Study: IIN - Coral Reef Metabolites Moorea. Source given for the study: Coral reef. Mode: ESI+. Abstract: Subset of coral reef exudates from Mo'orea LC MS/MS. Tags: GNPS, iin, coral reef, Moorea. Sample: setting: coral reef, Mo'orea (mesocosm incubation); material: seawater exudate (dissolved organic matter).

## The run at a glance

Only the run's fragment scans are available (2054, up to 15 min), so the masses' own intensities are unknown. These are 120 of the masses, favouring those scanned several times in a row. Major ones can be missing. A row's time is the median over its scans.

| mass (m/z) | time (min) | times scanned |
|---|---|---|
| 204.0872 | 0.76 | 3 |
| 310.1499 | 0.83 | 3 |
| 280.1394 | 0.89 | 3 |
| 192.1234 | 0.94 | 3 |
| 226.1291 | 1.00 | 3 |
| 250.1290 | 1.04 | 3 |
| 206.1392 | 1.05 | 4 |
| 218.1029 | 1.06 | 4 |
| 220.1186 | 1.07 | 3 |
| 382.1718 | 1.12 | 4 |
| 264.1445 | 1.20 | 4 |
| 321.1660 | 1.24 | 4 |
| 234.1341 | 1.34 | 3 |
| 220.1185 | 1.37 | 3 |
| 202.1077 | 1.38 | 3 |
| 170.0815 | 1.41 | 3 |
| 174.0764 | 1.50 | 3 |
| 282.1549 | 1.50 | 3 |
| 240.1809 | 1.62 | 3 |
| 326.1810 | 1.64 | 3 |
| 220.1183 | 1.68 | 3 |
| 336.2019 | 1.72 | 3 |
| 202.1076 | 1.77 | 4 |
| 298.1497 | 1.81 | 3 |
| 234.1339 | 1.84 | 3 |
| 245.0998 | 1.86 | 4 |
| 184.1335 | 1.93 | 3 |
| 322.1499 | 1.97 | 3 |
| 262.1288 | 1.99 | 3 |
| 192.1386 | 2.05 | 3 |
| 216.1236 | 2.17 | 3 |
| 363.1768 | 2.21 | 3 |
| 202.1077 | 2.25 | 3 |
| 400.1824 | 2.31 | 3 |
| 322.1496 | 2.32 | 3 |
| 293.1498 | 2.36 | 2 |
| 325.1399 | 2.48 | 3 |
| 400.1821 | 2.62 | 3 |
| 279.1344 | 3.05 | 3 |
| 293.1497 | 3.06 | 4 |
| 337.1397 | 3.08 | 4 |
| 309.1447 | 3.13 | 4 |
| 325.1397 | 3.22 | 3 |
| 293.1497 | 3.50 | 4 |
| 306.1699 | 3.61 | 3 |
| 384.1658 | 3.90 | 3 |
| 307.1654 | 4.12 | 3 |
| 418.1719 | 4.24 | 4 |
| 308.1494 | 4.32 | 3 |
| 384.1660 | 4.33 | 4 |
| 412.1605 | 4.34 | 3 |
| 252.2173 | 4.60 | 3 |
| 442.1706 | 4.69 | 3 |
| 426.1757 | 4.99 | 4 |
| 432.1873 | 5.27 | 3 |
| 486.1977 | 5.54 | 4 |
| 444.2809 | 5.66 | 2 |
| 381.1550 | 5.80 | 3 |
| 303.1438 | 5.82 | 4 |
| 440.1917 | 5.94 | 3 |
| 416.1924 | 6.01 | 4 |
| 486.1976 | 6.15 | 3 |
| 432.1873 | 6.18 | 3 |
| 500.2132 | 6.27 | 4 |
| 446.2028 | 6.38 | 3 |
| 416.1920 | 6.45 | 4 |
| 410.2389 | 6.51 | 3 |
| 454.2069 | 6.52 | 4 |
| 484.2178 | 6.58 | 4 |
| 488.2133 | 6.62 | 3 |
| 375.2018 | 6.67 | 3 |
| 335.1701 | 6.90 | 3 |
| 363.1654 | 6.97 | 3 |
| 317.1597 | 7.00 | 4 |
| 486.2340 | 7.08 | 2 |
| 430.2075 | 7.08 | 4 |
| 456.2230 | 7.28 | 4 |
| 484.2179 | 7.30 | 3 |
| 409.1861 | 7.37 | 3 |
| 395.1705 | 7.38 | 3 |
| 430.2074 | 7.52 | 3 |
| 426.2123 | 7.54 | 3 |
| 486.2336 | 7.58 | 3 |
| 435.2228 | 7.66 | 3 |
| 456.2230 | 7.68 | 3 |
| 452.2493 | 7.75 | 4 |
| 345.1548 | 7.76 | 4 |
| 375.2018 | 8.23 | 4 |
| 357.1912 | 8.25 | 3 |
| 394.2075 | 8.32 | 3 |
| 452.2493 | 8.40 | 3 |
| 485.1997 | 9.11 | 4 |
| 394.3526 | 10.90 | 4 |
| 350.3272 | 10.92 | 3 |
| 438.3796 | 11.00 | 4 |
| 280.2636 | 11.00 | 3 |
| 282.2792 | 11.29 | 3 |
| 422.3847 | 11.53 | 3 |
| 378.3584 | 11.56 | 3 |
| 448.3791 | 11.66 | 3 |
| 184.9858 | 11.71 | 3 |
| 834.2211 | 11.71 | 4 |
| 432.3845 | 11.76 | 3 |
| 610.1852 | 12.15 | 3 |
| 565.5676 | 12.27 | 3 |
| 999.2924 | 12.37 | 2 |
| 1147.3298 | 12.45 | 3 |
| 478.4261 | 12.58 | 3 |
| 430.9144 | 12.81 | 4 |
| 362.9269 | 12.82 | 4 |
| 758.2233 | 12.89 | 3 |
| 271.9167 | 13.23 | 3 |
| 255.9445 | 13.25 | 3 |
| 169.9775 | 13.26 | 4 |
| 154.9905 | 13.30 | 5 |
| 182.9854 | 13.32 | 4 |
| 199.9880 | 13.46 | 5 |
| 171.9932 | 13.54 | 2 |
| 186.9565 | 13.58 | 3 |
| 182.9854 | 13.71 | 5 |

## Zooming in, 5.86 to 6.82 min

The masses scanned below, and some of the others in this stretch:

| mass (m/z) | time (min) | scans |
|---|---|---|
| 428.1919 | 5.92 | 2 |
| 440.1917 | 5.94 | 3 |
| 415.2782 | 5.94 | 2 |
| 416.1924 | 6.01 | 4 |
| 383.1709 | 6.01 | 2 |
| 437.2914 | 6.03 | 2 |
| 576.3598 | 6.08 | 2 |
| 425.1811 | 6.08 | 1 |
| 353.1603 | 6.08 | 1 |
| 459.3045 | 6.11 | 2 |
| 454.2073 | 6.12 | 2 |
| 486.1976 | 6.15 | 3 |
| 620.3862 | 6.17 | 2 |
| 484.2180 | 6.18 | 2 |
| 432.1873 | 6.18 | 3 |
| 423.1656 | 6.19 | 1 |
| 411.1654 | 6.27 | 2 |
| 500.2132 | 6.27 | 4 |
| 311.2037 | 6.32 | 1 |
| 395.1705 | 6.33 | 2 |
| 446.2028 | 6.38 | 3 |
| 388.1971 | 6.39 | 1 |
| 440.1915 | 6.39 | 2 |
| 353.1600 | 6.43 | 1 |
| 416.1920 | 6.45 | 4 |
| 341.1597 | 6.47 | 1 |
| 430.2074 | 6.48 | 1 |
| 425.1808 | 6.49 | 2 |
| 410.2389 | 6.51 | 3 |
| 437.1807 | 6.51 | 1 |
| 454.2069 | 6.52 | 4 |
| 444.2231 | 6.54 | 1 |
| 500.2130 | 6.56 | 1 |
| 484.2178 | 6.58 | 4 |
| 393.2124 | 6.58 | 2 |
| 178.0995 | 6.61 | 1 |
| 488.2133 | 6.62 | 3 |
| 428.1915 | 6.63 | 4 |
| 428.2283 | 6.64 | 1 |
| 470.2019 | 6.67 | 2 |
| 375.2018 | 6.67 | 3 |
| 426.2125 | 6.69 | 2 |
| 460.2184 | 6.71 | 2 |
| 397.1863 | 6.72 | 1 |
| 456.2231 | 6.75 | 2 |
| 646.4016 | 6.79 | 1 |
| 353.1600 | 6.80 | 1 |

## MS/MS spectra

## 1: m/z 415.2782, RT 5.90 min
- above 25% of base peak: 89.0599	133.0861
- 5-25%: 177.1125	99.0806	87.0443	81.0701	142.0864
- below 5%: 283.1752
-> Small ions: 142.0864 C7H12NO2+, 133.0861 C6H13O3+, 99.0806 C6H11O+, 89.0599 C4H9O2+, 87.0443 C4H7O2+, 81.0701 C6H9+. Often a marker: 133.0861 (polyethylene glycol unit), 89.0599 (polyethylene glycol unit); isomers are possible. No confident formula. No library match.

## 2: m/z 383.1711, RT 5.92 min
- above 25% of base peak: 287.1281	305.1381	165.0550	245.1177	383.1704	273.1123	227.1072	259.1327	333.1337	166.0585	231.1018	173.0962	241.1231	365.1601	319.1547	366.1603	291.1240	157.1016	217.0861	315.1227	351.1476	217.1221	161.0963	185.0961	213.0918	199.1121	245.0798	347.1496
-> C19H27O8+; most likely C19H26O8 as [M+H]+. No structure assigned.
Assigned peaks:
- 157.1016 C12H13+
- 161.0963 C11H13O+
- 165.0550 C9H9O3+
- 173.0962 C12H13O+
- 185.0961 C13H13O+ (C6H14O7 lost)
- 199.1121 C14H15O+ (C5H12O7 lost)
- 217.0861 C13H13O3+ (C6H14O5 lost)
- 217.1221 C14H17O2+ (C5H10O6 lost)
- 231.1018 C14H15O3+ (C5H12O5 lost)
- 241.1231 C16H17O2+
- 245.1177 C15H17O3+ (C4H10O5 lost)
- 259.1327 C16H19O3+ (C3H8O5 lost)
- 273.1123 C16H17O4+
- 287.1281 C17H19O4+
- 291.1240 C16H19O5+ (C3H8O3 lost)
- 305.1381 C17H21O5+ (C2H6O3 lost)
- 315.1227 C18H19O5+
- 319.1547 C18H23O5+ (CH2O2 + H2O lost)
- 333.1337 C18H21O6+
- 347.1496 C19H23O6+ (2 H2O lost)
- 365.1601 C19H25O7+ (H2O lost)
- 383.1704 C19H27O8+ (precursor)

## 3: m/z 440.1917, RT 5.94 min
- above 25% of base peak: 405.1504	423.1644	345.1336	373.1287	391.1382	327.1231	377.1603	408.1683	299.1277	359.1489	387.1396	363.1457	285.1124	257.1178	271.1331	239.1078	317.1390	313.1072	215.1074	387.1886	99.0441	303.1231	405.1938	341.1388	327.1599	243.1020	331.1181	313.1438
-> Ion formula C21H30NO9+; adduct and structure open.
Assigned peaks:
- 99.0441 C5H7O2+
- 215.1074 C14H15O2+
- 239.1078 C16H15O2+
- 243.1020 C15H15O3+ (C6H15NO6 lost)
- 257.1178 C16H17O3+ (C5H13NO6 lost)
- 271.1331 C17H19O3+ (C4H11NO6 lost)
- 299.1277 C18H19O4+
- 303.1231 C17H19O5+ (C4H11NO4 lost)
- 313.1072 C18H17O5+
- 313.1438 C19H21O4+
- 317.1390 C18H21O5+ (C3H9NO4 lost)
- 327.1231 C19H19O5+
- 327.1599 C20H23O4+
- 331.1181 C18H19O6+
- 341.1388 C20H21O5+
- 345.1336 C19H21O6+
- 359.1489 C20H23O6+
- 373.1287 C20H21O7+
- 377.1603 C20H25O7+ (CH5NO2 lost)
- 387.1886 C18H29NO8+•
- 391.1382 C20H23O8+
- 423.1644 C21H27O9+ (NH3 lost)

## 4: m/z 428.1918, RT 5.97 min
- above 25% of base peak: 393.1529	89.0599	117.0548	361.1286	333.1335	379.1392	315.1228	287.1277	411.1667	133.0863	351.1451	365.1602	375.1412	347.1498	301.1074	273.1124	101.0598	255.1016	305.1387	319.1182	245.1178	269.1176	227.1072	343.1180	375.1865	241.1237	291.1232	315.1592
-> C20H30NO9+; most likely C20H26O9 as [M+NH4]+. No structure assigned.
Assigned peaks:
- 89.0599 C4H9O2+
- 101.0598 C5H9O2+
- 117.0548 C5H9O3+
- 133.0863 C6H13O3+
- 227.1072 C15H15O2+
- 245.1178 C15H17O3+ (C5H13NO6 lost)
- 269.1176 C17H17O3+
- 287.1277 C17H19O4+
- 291.1232 C16H19O5+ (C4H11NO4 lost)
- 301.1074 C17H17O5+
- 305.1387 C17H21O5+ (C3H9NO4 lost)
- 315.1228 C18H19O5+
- 315.1592 C19H23O4+
- 319.1182 C17H19O6+
- 333.1335 C18H21O6+
- 343.1180 C19H19O6+
- 347.1498 C19H23O6+
- 351.1451 C18H23O7+ (C2H7NO2 lost)
- 361.1286 C19H21O7+
- 365.1602 C19H25O7+ (CH5NO2 lost)
- 379.1392 C19H23O8+
- 411.1667 C20H27O9+ (NH3 lost)

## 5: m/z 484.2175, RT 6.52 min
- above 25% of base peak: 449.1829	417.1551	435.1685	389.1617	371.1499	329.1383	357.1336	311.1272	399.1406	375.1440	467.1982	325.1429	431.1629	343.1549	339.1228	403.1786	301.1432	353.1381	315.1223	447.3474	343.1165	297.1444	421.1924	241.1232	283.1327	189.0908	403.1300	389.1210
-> C23H34NO10+; most likely C23H30O10 as [M+NH4]+. No structure assigned.

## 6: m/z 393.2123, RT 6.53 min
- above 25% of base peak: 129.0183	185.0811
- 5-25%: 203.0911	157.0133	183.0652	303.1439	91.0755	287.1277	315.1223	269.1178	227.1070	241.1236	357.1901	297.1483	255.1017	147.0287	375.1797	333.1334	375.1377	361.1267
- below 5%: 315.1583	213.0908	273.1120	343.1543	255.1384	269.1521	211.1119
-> Best ion formula, uncertain: C18H33O9+.
Assigned peaks:
- 91.0755 C4H11O2+
- 129.0183 C5H5O4+
- 147.0287 C5H7O5+
- 157.0133 C6H5O5+
- 183.0652 C9H11O4+
- 185.0811 C9H13O4+
- 203.0911 C9H15O5+ (C9H18O4 lost)
- 211.1119 C15H15O+
- 213.0908 C14H13O2+
- 303.1439 C14H23O7+ (C4H10O2 lost)
- 357.1901 C18H29O7+ (2 H2O lost)

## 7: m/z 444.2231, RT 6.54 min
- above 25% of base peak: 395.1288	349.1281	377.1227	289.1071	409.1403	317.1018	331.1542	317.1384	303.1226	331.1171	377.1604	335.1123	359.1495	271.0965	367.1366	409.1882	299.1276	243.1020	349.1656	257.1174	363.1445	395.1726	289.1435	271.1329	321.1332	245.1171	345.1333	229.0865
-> C21H34NO9+; most likely C21H30O9 as [M+NH4]+. No structure assigned.

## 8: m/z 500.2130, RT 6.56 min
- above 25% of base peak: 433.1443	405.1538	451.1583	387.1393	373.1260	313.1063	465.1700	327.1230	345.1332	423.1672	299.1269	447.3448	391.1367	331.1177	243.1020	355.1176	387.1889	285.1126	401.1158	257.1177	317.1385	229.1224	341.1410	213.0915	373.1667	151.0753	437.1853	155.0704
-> Ion formula C23H34NO11+; adduct and structure open.

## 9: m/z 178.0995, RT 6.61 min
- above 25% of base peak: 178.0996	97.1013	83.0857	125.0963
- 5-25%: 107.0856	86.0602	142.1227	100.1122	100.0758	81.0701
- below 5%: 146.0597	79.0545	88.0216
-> [M+H]+ of C8H16ClNO; best candidate, uncertain: 8-chlorooctanamide, NC(=O)CCCCCCCCl. Likely class: Fatty Acyls.
Ranked candidates for C8H16ClNO [M+H]+:
- 8-chlorooctanamide, NC(=O)CCCCCCCCl 64%
- none of these 36%
Assigned peaks:
- 79.0545 C6H7+
- 81.0701 C6H9+
- 83.0857 C6H11+ (C2H6ClNO lost)
- 86.0602 C4H8NO+ (C4H9Cl lost)
- 97.1013 C7H13+ (CH4ClNO lost)
- 100.0758 C5H10NO+ (C3H7Cl lost)
- 100.1122 C6H14N+ (C2H3ClO lost)
- 142.1227 C8H16NO+ (HCl lost)
- 178.0996 C8H17ClNO+ (precursor)

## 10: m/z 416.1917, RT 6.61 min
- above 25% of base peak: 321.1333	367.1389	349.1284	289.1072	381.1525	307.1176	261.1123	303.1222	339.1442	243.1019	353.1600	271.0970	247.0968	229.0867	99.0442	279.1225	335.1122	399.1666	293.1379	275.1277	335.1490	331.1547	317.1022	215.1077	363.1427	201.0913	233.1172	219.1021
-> Candidate ion formulas, none certain: C19H30NO9+, score 0.78. The first would be C19H26O9 as [M+NH4]+. Assuming C19H30NO9+: assigned ions: 399.1666 C19H27O9+, 367.1389 C18H23O8+, 353.1600 C18H25O7+, 349.1284 C18H21O7+, 339.1442 C17H23O7+, 335.1490 C18H23O6+, 335.1122 C17H19O7+, 321.1333 C17H21O6+, 317.1022 C17H17O6+, 307.1176 C16H19O6+, 303.1222 C17H19O5+, 293.1379 C16H21O5+, 289.1072 C16H17O5+, 279.1225 C15H19O5+, 275.1277 C16H19O4+, 271.0970 C16H15O4+, 233.1172 C14H17O3+, 219.1021 C13H15O3+, 215.1077 C14H15O2+, 201.0913 C13H13O2+, 99.0442 C5H7O2+. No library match.

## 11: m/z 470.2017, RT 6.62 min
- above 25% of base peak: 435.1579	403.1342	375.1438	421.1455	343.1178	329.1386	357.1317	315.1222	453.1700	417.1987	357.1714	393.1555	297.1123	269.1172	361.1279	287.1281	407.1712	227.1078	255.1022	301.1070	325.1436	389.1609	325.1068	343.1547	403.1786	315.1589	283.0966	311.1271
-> Ion formula C22H32NO10+; adduct and structure open.
Assigned peaks:
- 227.1078 C15H15O2+
- 255.1022 C16H15O3+
- 287.1281 C17H19O4+ (C5H13NO6 lost)
- 311.1271 C19H19O4+
- 315.1589 C19H23O4+ (C3H9NO6 lost)
- 325.1068 C19H17O5+
- 325.1436 C20H21O4+
- 329.1386 C19H21O5+
- 343.1178 C19H19O6+
- 343.1547 C20H23O5+
- 361.1279 C19H21O7+
- 375.1438 C20H23O7+
- 389.1609 C21H25O7+
- 393.1555 C20H25O8+ (C2H7NO2 lost)
- 407.1712 C21H27O8+ (CH5NO2 lost)
- 417.1987 C19H31NO9+•

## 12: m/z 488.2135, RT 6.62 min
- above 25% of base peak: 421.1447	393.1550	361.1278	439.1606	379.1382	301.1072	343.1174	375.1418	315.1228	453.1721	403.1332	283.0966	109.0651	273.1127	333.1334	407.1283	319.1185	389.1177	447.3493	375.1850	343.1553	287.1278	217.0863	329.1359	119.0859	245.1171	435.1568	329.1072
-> Best ion formula, uncertain: C22H34NO11+.

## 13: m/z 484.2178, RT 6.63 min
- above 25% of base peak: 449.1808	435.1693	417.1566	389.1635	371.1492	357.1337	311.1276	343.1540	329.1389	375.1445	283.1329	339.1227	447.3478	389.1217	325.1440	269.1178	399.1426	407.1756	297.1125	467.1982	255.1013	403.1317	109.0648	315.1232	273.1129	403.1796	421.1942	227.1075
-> Ion formula C23H34NO10+; adduct and structure open.

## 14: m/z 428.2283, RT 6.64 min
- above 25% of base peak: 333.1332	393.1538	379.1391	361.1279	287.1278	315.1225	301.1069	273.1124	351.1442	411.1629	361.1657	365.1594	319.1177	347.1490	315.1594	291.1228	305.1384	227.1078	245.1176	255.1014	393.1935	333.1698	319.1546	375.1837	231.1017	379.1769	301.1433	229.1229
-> C21H34NO8+; most likely C21H30O8 as [M+NH4]+. No structure assigned.

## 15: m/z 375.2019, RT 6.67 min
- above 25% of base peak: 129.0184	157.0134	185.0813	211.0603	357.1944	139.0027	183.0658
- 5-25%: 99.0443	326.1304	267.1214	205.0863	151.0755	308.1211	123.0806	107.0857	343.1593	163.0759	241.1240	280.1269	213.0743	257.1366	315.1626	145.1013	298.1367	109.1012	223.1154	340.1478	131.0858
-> C18H31O8+; most likely C18H30O8 as [M+H]+. No structure assigned. Likely class: Carboxylic acids and derivatives.
Assigned peaks:
- 99.0443 C5H7O2+
- 107.0857 C8H11+
- 109.1012 C8H13+
- 123.0806 C8H11O+
- 129.0184 C5H5O4+
- 131.0858 C10H11+
- 145.1013 C11H13+
- 151.0755 C9H11O2+
- 157.0134 C6H5O5+
- 163.0759 C10H11O2+
- 183.0658 C9H11O4+ (C9H20O4 lost)
- 185.0813 C9H13O4+ (C9H18O4 lost)
- 205.0863 C12H13O3+

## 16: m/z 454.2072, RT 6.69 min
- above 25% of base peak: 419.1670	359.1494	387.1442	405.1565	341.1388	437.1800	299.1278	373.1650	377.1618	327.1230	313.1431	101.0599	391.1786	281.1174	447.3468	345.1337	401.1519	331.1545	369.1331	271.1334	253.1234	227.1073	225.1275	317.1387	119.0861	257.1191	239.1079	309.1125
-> Ion formula C22H32NO9+; adduct and structure open.
Assigned peaks:
- 101.0599 C5H9O2+
- 119.0861 C9H11+
- 225.1275 C16H17O+
- 227.1073 C15H15O2+
- 239.1079 C16H15O2+
- 271.1334 C17H19O3+ (C5H13NO6 lost)
- 309.1125 C19H17O4+
- 313.1431 C19H21O4+
- 317.1387 C18H21O5+ (C4H11NO4 lost)
- 327.1230 C19H19O5+
- 331.1545 C19H23O5+ (C3H9NO4 lost)
- 341.1388 C20H21O5+
- 345.1337 C19H21O6+
- 359.1494 C20H23O6+
- 369.1331 C21H21O6+
- 373.1650 C21H25O6+
- 387.1442 C21H23O7+
- 437.1800 C22H29O9+ (NH3 lost)

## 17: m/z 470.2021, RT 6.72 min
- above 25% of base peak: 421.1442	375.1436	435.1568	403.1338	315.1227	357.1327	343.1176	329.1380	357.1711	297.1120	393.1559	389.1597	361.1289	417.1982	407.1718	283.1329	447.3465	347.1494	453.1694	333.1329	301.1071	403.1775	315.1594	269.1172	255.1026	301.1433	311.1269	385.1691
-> Ion formula C22H32NO10+; adduct and structure open.
Assigned peaks:
- 255.1026 C16H15O3+
- 301.1433 C18H21O4+ (C4H11NO6 lost)
- 315.1594 C19H23O4+ (C3H9NO6 lost)
- 329.1380 C19H21O5+
- 333.1329 C18H21O6+ (C4H11NO4 lost)
- 343.1176 C19H19O6+
- 347.1494 C19H23O6+ (C3H9NO4 lost)
- 357.1327 C20H21O6+
- 357.1711 C21H25O5+
- 361.1289 C19H21O7+
- 375.1436 C20H23O7+
- 389.1597 C21H25O7+
- 393.1559 C20H25O8+ (C2H7NO2 lost)
- 407.1718 C21H27O8+ (CH5NO2 lost)
- 417.1982 C19H31NO9+•

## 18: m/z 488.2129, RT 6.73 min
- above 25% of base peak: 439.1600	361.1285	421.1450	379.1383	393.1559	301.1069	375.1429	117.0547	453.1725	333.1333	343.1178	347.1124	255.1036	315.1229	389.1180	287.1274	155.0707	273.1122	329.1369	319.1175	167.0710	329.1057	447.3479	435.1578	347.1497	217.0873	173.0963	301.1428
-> Best ion formula, uncertain: C22H34NO11+.
Assigned peaks:
- 117.0547 C5H9O3+
- 155.0707 C8H11O3+
- 167.0710 C9H11O3+
- 173.0963 C12H13O+
- 255.1036 C19H13N+•
- 343.1178 C19H19O6+
- 347.1497 C19H23O6+
- 361.1285 C19H21O7+
- 375.1429 C20H23O7+
- 379.1383 C19H23O8+
- 393.1559 C20H25O8+
- 439.1600 C21H27O10+

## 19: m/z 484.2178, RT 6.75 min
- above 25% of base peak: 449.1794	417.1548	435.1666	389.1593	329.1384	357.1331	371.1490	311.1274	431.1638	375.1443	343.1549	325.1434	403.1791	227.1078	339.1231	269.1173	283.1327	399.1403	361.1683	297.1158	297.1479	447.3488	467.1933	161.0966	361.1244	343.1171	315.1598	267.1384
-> Ion formula C23H34NO10+; adduct and structure open.
Assigned peaks:
- 161.0966 C11H13O+
- 227.1078 C15H15O2+
- 315.1598 C19H23O4+ (C4H11NO6 lost)
- 325.1434 C20H21O4+
- 339.1231 C20H19O5+
- 343.1549 C20H23O5+
- 357.1331 C20H21O6+
- 371.1490 C21H23O6+
- 375.1443 C20H23O7+
- 389.1593 C21H25O7+
- 417.1548 C22H25O8+
- 435.1666 C22H27O9+
- 467.1933 C23H31O10+ (NH3 lost)

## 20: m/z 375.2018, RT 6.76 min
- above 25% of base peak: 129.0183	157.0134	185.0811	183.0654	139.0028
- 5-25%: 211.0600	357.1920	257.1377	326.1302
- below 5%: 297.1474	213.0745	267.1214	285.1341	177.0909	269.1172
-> C18H31O8+; most likely C18H30O8 as [M+H]+. No structure assigned. Likely class: Carboxylic acids and derivatives.
Assigned peaks:
- 129.0183 C5H5O4+
- 157.0134 C6H5O5+
- 177.0909 C11H13O2+
- 183.0654 C9H11O4+ (C9H20O4 lost)
- 185.0811 C9H13O4+ (C9H18O4 lost)
- 257.1377 C13H21O5+ (C5H10O3 lost)
- 285.1341 C14H21O6+ (C4H10O2 lost)
- 357.1920 C18H29O7+ (H2O lost)

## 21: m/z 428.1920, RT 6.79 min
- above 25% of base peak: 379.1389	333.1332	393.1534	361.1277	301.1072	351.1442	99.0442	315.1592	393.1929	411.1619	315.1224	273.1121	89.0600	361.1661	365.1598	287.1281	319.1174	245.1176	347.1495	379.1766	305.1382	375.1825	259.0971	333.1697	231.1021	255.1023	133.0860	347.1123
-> Ion formula C20H30NO9+; adduct and structure open. A better scan would help confirm this.
Assigned peaks:
- 89.0600 C4H9O2+
- 99.0442 C5H7O2+
- 133.0860 C6H13O3+
- 231.1021 C14H15O3+ (C6H15NO6 lost)
- 245.1176 C15H17O3+ (C5H13NO6 lost)
- 287.1281 C17H19O4+
- 301.1072 C17H17O5+
- 305.1382 C17H21O5+ (C3H9NO4 lost)
- 315.1224 C18H19O5+
- 315.1592 C19H23O4+
- 319.1174 C17H19O6+
- 333.1332 C18H21O6+
- 333.1697 C19H25O5+ (CH5NO4 lost)
- 347.1123 C18H19O7+
- 347.1495 C19H23O6+
- 351.1442 C18H23O7+ (C2H7NO2 lost)
- 361.1277 C19H21O7+
- 365.1598 C19H25O7+ (CH5NO2 lost)
- 379.1389 C19H23O8+
- 393.1534 C20H25O8+ (H2O + NH3 lost)

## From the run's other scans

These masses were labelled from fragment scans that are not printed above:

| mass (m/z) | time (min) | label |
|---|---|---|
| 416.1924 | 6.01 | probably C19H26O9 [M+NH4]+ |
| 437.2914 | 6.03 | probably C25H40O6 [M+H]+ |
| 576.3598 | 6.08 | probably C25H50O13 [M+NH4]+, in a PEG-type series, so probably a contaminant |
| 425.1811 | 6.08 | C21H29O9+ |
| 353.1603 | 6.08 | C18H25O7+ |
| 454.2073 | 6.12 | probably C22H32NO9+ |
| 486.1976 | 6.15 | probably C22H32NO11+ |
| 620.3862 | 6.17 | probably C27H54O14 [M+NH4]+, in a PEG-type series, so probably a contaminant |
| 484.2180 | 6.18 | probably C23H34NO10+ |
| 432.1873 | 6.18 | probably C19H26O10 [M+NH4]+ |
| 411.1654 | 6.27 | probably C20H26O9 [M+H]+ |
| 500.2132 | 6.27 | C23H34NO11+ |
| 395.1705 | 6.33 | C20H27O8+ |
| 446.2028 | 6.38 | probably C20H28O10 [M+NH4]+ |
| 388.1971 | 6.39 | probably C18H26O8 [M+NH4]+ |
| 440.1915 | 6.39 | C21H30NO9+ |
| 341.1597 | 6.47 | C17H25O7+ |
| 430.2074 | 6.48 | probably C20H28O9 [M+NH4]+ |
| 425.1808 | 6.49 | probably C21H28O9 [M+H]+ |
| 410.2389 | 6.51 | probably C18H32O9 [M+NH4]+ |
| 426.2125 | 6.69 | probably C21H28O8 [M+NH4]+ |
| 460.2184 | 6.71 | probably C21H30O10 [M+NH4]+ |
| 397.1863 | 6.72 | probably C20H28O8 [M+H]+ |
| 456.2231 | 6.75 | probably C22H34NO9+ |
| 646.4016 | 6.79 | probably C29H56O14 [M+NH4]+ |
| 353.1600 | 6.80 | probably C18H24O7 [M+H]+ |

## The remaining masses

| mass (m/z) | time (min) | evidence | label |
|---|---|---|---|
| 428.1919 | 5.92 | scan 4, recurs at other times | probably C20H26O9 [M+NH4]+ (perhaps background, or a peak's tail) |
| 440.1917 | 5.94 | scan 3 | C21H30NO9+ |
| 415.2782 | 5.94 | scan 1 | unknown |
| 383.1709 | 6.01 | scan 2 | probably C19H26O8 [M+H]+ |
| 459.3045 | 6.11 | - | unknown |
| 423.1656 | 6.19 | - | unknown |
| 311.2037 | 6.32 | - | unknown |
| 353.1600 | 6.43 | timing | probably [M+H-H2O]+ of the molecule that gives 388.1971 (C18H26O8) |
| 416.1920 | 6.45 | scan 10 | unknown |
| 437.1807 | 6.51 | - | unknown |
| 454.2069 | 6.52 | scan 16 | C22H32NO9+ |
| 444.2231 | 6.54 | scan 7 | probably C21H30O9 [M+NH4]+ |
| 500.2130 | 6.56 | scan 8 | probably C23H34NO11+ |
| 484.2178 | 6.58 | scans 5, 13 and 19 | probably C23H30O10 [M+NH4]+ |
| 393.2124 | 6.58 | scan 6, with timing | probably [M+H]+ of the molecule that gives 410.2389 (C18H32O9) |
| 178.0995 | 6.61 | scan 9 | tentatively 8-chlorooctanamide, C8H16ClNO [M+H]+ |
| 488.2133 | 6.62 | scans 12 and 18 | tentatively C22H34NO11+ |
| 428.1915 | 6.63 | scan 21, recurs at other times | probably C20H30NO9+ (perhaps background, or a peak's tail) |
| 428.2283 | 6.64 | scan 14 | probably C21H30O8 [M+NH4]+ |
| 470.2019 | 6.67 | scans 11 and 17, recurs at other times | C22H32NO10+ (perhaps background, or a peak's tail) |
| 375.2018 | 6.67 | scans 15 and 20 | probably C18H30O8 [M+H]+ |

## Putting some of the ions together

- At 6.39 min, 2 masses probably come from one molecule, C18H26O8: 388.1971 [M+NH4]+ and 353.1600 [M+H-H2O]+.
- At 6.51 min, 2 masses probably come from one molecule, C18H32O9: 410.2389 [M+NH4]+ and 393.2124 [M+H]+.